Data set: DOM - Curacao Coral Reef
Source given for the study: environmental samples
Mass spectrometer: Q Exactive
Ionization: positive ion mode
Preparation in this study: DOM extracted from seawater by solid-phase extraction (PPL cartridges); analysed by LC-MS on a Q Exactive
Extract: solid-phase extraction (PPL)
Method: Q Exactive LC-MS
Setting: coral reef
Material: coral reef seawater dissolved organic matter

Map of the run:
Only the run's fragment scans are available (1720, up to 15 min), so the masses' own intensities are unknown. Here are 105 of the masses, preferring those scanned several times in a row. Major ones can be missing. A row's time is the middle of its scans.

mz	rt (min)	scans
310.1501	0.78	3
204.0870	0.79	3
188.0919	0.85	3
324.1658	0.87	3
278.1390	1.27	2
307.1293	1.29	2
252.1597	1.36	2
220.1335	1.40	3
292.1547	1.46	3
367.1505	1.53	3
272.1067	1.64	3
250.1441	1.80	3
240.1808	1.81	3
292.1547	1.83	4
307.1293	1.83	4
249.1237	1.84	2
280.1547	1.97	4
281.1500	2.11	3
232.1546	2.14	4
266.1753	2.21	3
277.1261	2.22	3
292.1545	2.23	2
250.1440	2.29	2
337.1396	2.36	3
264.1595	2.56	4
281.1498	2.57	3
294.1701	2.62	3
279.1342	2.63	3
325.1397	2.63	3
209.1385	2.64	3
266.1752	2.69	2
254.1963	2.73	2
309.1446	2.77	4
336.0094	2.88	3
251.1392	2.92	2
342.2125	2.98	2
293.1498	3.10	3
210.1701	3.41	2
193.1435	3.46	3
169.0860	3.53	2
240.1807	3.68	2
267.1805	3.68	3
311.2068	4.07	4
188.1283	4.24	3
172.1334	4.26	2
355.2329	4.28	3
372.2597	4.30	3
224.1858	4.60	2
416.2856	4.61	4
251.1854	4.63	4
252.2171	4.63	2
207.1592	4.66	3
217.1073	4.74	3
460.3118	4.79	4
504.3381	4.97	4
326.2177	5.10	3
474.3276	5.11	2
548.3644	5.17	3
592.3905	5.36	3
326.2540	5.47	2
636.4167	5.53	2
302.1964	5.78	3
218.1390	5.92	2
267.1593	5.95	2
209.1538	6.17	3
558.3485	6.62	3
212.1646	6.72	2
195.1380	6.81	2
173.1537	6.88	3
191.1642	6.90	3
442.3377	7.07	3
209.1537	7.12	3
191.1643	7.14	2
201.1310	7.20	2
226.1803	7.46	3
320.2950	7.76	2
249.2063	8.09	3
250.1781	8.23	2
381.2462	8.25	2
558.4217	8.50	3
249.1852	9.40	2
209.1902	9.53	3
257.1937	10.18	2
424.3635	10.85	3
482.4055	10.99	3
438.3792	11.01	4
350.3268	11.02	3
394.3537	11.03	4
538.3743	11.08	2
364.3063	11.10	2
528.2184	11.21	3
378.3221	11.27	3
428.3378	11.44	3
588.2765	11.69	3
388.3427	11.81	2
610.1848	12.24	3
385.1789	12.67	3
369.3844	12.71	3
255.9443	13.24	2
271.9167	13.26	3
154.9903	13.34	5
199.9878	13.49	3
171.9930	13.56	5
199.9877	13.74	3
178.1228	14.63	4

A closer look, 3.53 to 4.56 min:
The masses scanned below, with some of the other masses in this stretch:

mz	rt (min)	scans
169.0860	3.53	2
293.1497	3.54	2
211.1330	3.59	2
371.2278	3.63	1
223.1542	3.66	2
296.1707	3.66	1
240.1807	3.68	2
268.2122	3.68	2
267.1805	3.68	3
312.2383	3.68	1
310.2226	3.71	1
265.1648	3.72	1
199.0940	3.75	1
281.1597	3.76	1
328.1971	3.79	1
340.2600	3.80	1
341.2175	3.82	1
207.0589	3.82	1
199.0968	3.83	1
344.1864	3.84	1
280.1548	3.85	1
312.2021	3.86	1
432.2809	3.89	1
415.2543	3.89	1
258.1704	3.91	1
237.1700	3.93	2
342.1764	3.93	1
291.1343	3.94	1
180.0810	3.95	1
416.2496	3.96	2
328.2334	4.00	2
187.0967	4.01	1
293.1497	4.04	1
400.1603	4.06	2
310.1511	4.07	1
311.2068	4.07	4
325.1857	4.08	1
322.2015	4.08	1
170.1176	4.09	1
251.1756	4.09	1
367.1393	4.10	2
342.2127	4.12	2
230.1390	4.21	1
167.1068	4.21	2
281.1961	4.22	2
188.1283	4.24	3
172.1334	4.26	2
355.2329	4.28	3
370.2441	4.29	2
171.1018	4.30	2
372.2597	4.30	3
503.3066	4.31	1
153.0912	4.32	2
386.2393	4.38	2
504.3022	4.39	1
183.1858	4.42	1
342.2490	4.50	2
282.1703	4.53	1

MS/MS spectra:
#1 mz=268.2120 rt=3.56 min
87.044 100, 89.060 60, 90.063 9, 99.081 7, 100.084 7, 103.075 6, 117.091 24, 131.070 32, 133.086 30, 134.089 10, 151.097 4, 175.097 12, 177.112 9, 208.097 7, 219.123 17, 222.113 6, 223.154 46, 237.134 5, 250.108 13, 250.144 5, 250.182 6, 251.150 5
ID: Ion C12H30NO5+, likely [M+NH4]+ of C12H26O5; structure open. Confidence 0.86.
Peaks: 87.044 = C4H7O2+ | 89.060 = C4H9O2+ | 99.081 = C6H11O+ | 103.075 = C5H11O2+ | 117.091 = C6H13O2+ | 131.070 = C6H11O3+ | 133.086 = C6H13O3+ | 151.097 = C6H15O4+ (loss of C6H15NO) | 223.154 = C10H23O5+ (loss of C2H7N)

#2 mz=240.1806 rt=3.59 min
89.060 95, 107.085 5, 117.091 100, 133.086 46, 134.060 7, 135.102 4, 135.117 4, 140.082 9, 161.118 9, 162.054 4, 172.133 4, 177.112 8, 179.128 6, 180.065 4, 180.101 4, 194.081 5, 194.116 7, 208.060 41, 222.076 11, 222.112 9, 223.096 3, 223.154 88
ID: Tentatively 3,6,9,12-Tetraoxatetradecan-1-ol, CCOCCOCCOCCOCCO (C10H22O5, [M+NH4]+). Confidence 0.67. Class: Organooxygen compounds.
Candidates for C10H22O5 [M+NH4]+, with the chance of each: 3,6,9,12-Tetraoxatetradecan-1-ol, CCOCCOCCOCCOCCO: 0.67 | other: 0.33
Peaks: 89.060 = C4H9O2+ | 107.085 = C8H11+ | 117.091 = C6H13O2+ | 161.118 = C8H17O3+ | 172.133 = C9H18NO2+ | 177.112 = C8H17O4+ | 179.128 = C8H19O4+ (loss of C2H7NO) | 223.154 = C10H23O5+ (loss of NH3)

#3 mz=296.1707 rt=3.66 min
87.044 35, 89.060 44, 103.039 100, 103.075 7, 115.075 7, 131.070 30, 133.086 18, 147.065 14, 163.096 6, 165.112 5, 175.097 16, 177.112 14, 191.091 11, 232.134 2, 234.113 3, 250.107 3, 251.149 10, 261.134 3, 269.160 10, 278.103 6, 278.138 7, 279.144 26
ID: Tentatively 1,4,7,10,13,16-hexaoxacyclooctadecan-2-one, O=C1COCCOCCOCCOCCOCCO1 (C12H22O7, [M+NH4]+). Confidence 0.66.
Candidates for C12H22O7 [M+NH4]+, with the chance of each: 1,4,7,10,13,16-hexaoxacyclooctadecan-2-one, O=C1COCCOCCOCCOCCOCCO1: 0.66 | other: 0.34
Peaks: 87.044 = C4H7O2+ | 89.060 = C4H9O2+ | 103.039 = C4H7O3+ (loss of C8H19NO4) | 103.075 = C5H11O2+ (loss of C7H15NO5) | 115.075 = C6H11O2+ (loss of C6H15NO5) | 131.070 = C6H11O3+ (loss of C6H15NO4) | 133.086 = C6H13O3+ (loss of C6H13NO4) | 147.065 = C6H11O4+ (loss of C6H15NO3) | 163.096 = C7H15O4+ (loss of C5H11NO3) | 165.112 = C7H17O4+ (loss of C5H9NO3) | 175.097 = C8H15O4+ (loss of C4H11NO3) | 177.112 = C8H17O4+ (loss of C4H9NO3) | 191.091 = C8H15O5+ (loss of C4H11NO2) | 251.149 = C11H23O6+ (loss of CH3NO) | 269.160 = C11H25O7+ (loss of HCN) | 279.144 = C12H23O7+ (loss of NH3)

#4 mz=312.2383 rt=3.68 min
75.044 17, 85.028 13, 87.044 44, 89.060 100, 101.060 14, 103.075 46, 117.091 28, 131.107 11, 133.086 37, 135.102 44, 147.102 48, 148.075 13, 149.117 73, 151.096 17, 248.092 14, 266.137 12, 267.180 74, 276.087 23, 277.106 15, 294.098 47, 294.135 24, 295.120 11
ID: Ion C14H34NO6+, likely [M+NH4]+ of C14H30O6; structure open. Confidence 0.78.
Peaks: 75.044 = C3H7O2+ | 85.028 = C4H5O2+ | 87.044 = C4H7O2+ | 89.060 = C4H9O2+ | 101.060 = C5H9O2+ | 103.075 = C5H11O2+ | 117.091 = C6H13O2+ | 131.107 = C7H15O2+ | 133.086 = C6H13O3+ | 135.102 = C6H15O3+ (loss of C8H19NO3) | 147.102 = C7H15O3+ | 149.117 = C7H17O3+ (loss of C7H17NO3) | 151.096 = C6H15O4+ (loss of C8H19NO2) | 267.180 = C12H27O6+ (loss of C2H7N)

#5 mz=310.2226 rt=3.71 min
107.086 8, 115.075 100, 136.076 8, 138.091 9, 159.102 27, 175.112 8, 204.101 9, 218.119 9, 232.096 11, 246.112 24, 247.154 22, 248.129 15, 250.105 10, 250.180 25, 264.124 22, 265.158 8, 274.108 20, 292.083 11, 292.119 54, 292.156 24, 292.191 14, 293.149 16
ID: Ion C14H32NO6+, likely [M+NH4]+ of C14H28O6; structure open.

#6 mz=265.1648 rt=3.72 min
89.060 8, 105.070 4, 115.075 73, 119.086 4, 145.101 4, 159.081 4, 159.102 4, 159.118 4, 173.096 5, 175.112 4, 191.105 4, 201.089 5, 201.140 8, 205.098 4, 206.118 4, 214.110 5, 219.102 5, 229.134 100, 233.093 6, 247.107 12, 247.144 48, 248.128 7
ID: By mass alone: 115.075 C6H11O2+, 89.060 C4H9O2+.

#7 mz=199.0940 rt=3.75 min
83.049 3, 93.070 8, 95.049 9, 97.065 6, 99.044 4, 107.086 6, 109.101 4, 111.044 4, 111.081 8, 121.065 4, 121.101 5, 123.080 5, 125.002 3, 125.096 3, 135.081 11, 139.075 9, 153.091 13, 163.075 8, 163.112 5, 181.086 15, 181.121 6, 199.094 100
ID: Ion C8H16NaO4+, likely [M+Na]+ of C8H16O4; structure open. Another ion of the same compound would help confirm this. Confidence 0.80.
Peaks: 83.049 = C5H7O+ | 93.070 = C7H9+ | 95.049 = C6H7O+ | 97.065 = C6H9O+ | 99.044 = C5H7O2+ | 107.086 = C8H11+ | 111.044 = C6H7O2+ | 111.081 = C7H11O+ | 121.065 = C8H9O+ | 123.080 = C8H11O+ | 125.096 = C8H13O+ | 139.075 = C8H11O2+ | 199.094 = precursor

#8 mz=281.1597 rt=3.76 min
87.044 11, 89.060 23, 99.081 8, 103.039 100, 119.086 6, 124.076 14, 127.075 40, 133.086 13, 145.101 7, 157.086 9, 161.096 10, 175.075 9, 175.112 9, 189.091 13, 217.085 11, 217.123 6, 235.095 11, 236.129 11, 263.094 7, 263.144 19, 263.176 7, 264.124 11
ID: Ion formula probably C12H25O7+. Confidence 0.75.
Peaks: 87.044 = C4H7O2+ (loss of C8H18O5) | 89.060 = C4H9O2+ (loss of C8H16O5) | 99.081 = C6H11O+ (loss of C6H14O6) | 103.039 = C4H7O3+ (loss of C8H18O4) | 119.086 = C9H11+ | 127.075 = C7H11O2+ | 133.086 = C6H13O3+ (loss of C6H12O4) | 145.101 = C11H13+ | 161.096 = C11H13O+

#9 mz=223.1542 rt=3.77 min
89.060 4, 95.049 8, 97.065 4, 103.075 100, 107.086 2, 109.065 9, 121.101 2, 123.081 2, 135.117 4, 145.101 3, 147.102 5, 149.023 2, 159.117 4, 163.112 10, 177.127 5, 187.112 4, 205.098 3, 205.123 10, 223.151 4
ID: Elutes with scan 2, and together they fit one molecule, C10H22O5, as [M+NH4]+ there and [M+H]+ here. Going by this scan only: [M+H]+ of C10H22O5; a weak lead is Tetraglyme, COCCOCCOCCOCCOC or something close to it. Confidence 0.56.
Peaks: 95.049 = C6H7O+ | 97.065 = C6H9O+ | 103.075 = C5H11O2+ (loss of C5H12O3) | 109.065 = C7H9O+ | 147.102 = C7H15O3+ (loss of C3H8O2)

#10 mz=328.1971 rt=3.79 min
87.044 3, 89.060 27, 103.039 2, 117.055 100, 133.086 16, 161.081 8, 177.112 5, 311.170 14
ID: Likely COC(=O)COCCOCCOCCOCCOCCO (C13H26O8, [M+NH4]+). Confidence 0.73. Class: Carboxylic acids and derivatives.
Candidates for C13H26O8 [M+NH4]+, with the chance of each: COC(=O)COCCOCCOCCOCCOCCO: 0.73 | other: 0.27
Peaks: 89.060 = C4H9O2+ (*CCOCCO) | 117.055 = C5H9O3+ | 133.086 = C6H13O3+ (*CCOCCOCCO) | 161.081 = C7H13O4+ | 177.112 = C8H17O4+ (*CCOCCOCCOCCO) | 311.170 = C13H27O8+ (loss of NH3)

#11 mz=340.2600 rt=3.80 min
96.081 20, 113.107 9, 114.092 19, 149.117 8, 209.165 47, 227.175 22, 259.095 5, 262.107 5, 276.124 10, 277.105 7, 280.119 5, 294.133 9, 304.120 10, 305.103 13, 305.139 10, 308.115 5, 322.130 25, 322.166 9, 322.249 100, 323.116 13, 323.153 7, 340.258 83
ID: Tentatively O=C1CCCCCNC(=O)CCCCCNC(=O)CCCCCN1 (C18H33N3O3, [M+H]+). Confidence 0.66. Class: Lactams.
Candidates, with the chance of each: O=C1CCCCCNC(=O)CCCCCNC(=O)CCCCCN1 as [M+H]+: 0.66 | 6-[6-(6-aminohexanoylamino)hexanoylamino]hexanoic acid, NCCCCCC(=O)NCCCCCC(=O)NCCCCCC(=O)O as [M+H-H2O]+: 0.03 | other: 0.31
Peaks: 96.081 = C6H10N+ | 113.107 = C6H13N2+ | 114.092 = C6H12NO+ | 149.117 = C7H17O3+ (loss of C11H17N3) | 209.165 = C12H21N2O+ (loss of C6H13NO2) | 227.175 = C12H23N2O2+ (loss of C6H11NO) | 322.249 = C18H32N3O2+ (loss of H2O) | 340.258 = precursor

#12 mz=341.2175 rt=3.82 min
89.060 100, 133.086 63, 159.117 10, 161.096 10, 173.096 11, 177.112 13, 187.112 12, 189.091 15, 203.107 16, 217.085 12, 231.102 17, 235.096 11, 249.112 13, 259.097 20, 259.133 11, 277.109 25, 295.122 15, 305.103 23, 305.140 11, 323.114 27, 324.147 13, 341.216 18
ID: Ion C15H33O8+, likely [M+H]+ of C15H32O8; structure open.

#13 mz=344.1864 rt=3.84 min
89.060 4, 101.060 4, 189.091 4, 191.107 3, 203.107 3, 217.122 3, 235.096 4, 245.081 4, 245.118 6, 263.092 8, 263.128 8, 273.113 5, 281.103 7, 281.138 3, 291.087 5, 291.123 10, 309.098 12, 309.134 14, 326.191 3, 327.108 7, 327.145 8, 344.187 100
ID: By mass alone: 101.060 C5H9O2+, 89.060 C4H9O2+. Possible markers: 89.060 (polyethylene glycol unit).

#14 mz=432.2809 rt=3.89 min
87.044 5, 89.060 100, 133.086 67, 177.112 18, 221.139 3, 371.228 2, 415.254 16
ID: Likely Nonaethylene glycol, OCCOCCOCCOCCOCCOCCOCCOCCOCCO (C18H38O10, [M+NH4]+). Confidence 0.88. Class: Organooxygen compounds.
Candidates for C18H38O10 [M+NH4]+, with the chance of each: Nonaethylene glycol, OCCOCCOCCOCCOCCOCCOCCOCCOCCO: 0.88 | other: 0.12
Peaks: 87.044 = C4H7O2+ | 89.060 = C4H9O2+ (*CCOCCO) | 133.086 = C6H13O3+ (*CCOCCOCCO) | 177.112 = C8H17O4+ (*CCOCCOCCOCCO) | 415.254 = C18H39O10+ (loss of NH3)

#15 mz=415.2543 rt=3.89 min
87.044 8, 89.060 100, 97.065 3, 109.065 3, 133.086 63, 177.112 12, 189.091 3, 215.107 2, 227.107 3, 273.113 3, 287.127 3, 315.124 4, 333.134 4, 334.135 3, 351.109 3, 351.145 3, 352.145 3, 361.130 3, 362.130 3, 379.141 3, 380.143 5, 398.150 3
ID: Comes out with scan 14, and together they fit one molecule, C18H38O10, as [M+NH4]+ there and [M+H]+ here. Likely Nonaethylene glycol, OCCOCCOCCOCCOCCOCCOCCOCCOCCO (C18H38O10, [M+H]+). Confidence 0.88. Class: Organooxygen compounds.
Candidates for C18H38O10 [M+H]+, with the chance of each: Nonaethylene glycol, OCCOCCOCCOCCOCCOCCOCCOCCOCCO: 0.88 | other: 0.12
Peaks: 87.044 = C4H7O2+ | 89.060 = C4H9O2+ (*CCOCCO) | 133.086 = C6H13O3+ (*CCOCCOCCO) | 177.112 = C8H17O4+ (*CCOCCOCCOCCO)

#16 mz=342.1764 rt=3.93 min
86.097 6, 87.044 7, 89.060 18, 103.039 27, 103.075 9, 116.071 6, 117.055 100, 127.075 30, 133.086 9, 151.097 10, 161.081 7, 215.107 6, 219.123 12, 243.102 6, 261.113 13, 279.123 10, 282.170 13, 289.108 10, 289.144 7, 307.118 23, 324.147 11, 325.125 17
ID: [M+NH4]+ of C13H24O9; a weak lead is COC(=O)COCCOCCOCCOCCOCC(=O)O or something close to it. Confidence 0.50. Class: Carboxylic acids and derivatives.
Candidates for C13H24O9 [M+NH4]+, with the chance of each: COC(=O)COCCOCCOCCOCCOCC(=O)O: 0.24 | other: 0.76
Peaks: 87.044 = C4H7O2+ | 89.060 = C4H9O2+ | 103.039 = C4H7O3+ | 103.075 = C5H11O2+ | 117.055 = C5H9O3+ | 127.075 = C7H11O2+ | 133.086 = C6H13O3+ | 151.097 = C6H15O4+ (loss of C7H13NO5) | 161.081 = C7H13O4+ (loss of C6H15NO5) | 219.123 = C10H19O5+ (loss of C3H9NO4)

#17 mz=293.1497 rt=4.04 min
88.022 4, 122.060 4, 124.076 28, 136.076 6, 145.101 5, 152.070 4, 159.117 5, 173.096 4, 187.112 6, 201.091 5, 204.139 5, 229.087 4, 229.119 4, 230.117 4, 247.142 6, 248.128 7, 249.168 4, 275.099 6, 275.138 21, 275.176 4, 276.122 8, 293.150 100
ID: Ion C15H21N2O4+, likely [M+H]+ of C15H20N2O4; structure open. Confidence 0.85.
Peaks: 122.060 = C7H8NO+ (loss of C8H13NO3) | 124.076 = C7H10NO+ (loss of C8H11NO3) | 136.076 = C8H10NO+ (loss of C7H11NO3) | 145.101 = C11H13+ (loss of C4H8N2O4) | 152.070 = C8H10NO2+ (loss of C7H11NO2) | 159.117 = C12H15+ (loss of C3H6N2O4) | 173.096 = C12H13O+ (loss of C3H8N2O3) | 187.112 = C13H15O+ (loss of C2H6N2O3) | 201.091 = C13H13O2+ (loss of C2H8N2O2) | 204.139 = C13H18NO+ (loss of C2H3NO3) | 229.087 = C14H13O3+ | 229.119 = C10H17N2O4+ (loss of C5H4) | 230.117 = C14H16NO2+ (loss of CH5NO2) | 248.128 = C14H18NO3+ (loss of CH3NO) | 276.122 = C15H18NO4+ (loss of NH3) | 293.150 = precursor

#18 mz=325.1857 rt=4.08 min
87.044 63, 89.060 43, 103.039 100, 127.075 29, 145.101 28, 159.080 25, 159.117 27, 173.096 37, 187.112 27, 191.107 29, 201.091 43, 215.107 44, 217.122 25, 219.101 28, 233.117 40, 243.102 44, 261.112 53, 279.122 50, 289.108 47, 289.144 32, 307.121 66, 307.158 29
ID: Ion formula probably C14H29O8+. A better scan would help confirm this.

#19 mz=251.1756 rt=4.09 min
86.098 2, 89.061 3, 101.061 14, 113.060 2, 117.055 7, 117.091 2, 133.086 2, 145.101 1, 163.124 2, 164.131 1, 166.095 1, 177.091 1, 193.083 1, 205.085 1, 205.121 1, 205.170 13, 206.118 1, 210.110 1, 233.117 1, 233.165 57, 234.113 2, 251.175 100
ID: The ion is C14H23N2O2+. A better scan would help confirm this. Confidence 0.95.
Candidates for C14H22N2O2 [M+H]+, with the chance of each: CC(C)(Cc1ncc(C2CCCCC2)[nH]1)C(=O)O: 0.23 | other: 0.77
Peaks: 205.170 = C13H21N2+ (loss of CH2O2) | 233.165 = C14H21N2O+ (loss of H2O) | 251.175 = precursor

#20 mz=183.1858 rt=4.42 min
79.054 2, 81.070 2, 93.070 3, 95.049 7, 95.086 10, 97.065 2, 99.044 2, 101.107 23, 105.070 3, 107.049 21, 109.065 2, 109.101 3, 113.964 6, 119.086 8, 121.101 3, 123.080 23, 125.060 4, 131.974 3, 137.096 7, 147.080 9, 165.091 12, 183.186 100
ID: Ion C11H23N2+, likely [M+H]+ of C11H22N2; structure open.

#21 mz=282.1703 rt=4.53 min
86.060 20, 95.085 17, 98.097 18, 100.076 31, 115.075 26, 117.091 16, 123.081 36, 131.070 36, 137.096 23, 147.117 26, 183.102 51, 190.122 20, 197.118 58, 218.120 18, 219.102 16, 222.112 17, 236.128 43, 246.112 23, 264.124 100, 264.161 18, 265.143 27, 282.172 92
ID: Mass differences fit NH3 to 265.143, H2O to 264.161, C2H6O to 236.128. By mass alone: 147.117 C11H15+, 137.096 C9H13O+, 131.070 C6H11O3+, 123.081 C8H11O+, 117.091 C6H13O2+, 115.075 C6H11O2+, 100.076 C5H10NO+, 98.097 C6H12N+, 95.085 C7H11+, 86.060 C4H8NO+.

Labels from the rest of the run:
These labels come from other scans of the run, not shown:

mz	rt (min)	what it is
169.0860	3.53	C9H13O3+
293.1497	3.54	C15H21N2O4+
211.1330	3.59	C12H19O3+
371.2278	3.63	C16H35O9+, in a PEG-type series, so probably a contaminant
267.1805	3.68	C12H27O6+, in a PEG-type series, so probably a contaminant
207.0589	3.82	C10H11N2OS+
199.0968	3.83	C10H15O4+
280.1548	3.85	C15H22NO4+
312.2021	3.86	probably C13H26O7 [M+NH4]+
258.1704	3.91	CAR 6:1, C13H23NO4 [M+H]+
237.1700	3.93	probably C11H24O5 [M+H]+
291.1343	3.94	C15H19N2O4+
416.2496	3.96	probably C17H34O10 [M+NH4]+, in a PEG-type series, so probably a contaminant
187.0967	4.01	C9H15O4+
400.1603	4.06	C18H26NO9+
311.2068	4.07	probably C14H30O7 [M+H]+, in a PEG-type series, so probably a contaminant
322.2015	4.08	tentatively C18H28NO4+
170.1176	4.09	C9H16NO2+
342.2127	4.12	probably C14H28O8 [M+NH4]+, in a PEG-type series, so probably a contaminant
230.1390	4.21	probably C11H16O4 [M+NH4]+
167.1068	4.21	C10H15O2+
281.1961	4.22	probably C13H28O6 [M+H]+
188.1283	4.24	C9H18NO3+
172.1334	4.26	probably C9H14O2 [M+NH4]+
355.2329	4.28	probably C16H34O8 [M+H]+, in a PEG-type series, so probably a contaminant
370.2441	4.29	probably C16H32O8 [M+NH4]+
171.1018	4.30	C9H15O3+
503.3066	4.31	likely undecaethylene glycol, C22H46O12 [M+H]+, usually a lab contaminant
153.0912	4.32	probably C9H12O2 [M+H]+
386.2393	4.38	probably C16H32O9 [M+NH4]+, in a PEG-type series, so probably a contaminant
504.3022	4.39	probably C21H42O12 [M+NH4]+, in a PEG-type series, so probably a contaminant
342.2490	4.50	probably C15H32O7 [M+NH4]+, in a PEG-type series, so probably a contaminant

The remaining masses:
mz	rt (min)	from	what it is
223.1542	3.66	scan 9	tentatively Tetraglyme or an isomer, C10H22O5 [M+H]+, usually a lab contaminant
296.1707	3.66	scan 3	tentatively 1,4,7,10,13,16-hexaoxacyclooctadecan-2-one, C12H22O7 [M+NH4]+, usually a lab contaminant
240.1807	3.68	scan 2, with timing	tentatively 3,6,9,12-Tetraoxatetradecan-1-ol, C10H22O5 [M+NH4]+, usually a lab contaminant, though it may just be [M+NH4]+ of the molecule that gives 223.1542 (tentatively Tetraglyme or an isomer), usually a lab contaminant
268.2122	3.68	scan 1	probably C12H26O5 [M+NH4]+
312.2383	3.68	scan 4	probably C14H30O6 [M+NH4]+
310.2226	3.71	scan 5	probably C14H28O6 [M+NH4]+
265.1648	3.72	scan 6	unassigned
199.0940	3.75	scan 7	probably C8H16O4 [M+Na]+
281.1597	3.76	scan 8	tentatively C12H25O7+
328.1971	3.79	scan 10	likely COC(=O)COCCOCCOCCOCCOCCO, C13H26O8 [M+NH4]+, usually a lab contaminant
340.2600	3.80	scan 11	tentatively O=C1CCCCCNC(=O)CCCCCNC(=O)CCCCCN1, C18H33N3O3 [M+H]+, usually a lab contaminant
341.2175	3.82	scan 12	probably C15H32O8 [M+H]+
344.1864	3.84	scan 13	unassigned
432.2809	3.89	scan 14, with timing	probably [M+NH4]+ of the molecule that gives 415.2543 (likely Nonaethylene glycol), usually a lab contaminant
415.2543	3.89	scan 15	likely Nonaethylene glycol, C18H38O10 [M+H]+, usually a lab contaminant
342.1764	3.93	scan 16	tentatively COC(=O)COCCOCCOCCOCCOCC(=O)O or an isomer, C13H24O9 [M+NH4]+, usually a lab contaminant
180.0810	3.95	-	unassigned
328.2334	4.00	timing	probably [M+NH4]+ of the molecule that gives 311.2068 (C14H30O7), in a PEG-type series, so probably a contaminant
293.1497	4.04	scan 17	probably C15H20N2O4 [M+H]+
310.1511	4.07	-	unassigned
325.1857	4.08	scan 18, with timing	probably [M+H]+ of the molecule that gives 342.2127 (C14H28O8), in a PEG-type series, so probably a contaminant
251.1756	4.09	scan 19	probably C14H23N2O2+
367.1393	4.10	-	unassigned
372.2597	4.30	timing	probably [M+NH4]+ of the molecule that gives 355.2329 (C16H34O8), in a PEG-type series, so probably a contaminant
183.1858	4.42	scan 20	probably C11H22N2 [M+H]+
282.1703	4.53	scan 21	unassigned

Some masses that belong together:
- At 3.89 min, 2 masses probably come from one molecule, likely Nonaethylene glycol (C18H38O10), usually a lab contaminant: 415.2543 [M+H]+ and 432.2809 [M+NH4]+.
- At 4.07 min, 2 masses probably come from one molecule, C14H30O7, in a PEG-type series, so probably a contaminant: 311.2068 [M+H]+ and 328.2334 [M+NH4]+.
- At 4.12 min, 2 masses probably come from one molecule, C14H28O8, in a PEG-type series, so probably a contaminant: 342.2127 [M+NH4]+ and 325.1857 [M+H]+.
- At 4.28 min, 2 masses probably come from one molecule, C16H34O8, in a PEG-type series, so probably a contaminant: 355.2329 [M+H]+ and 372.2597 [M+NH4]+.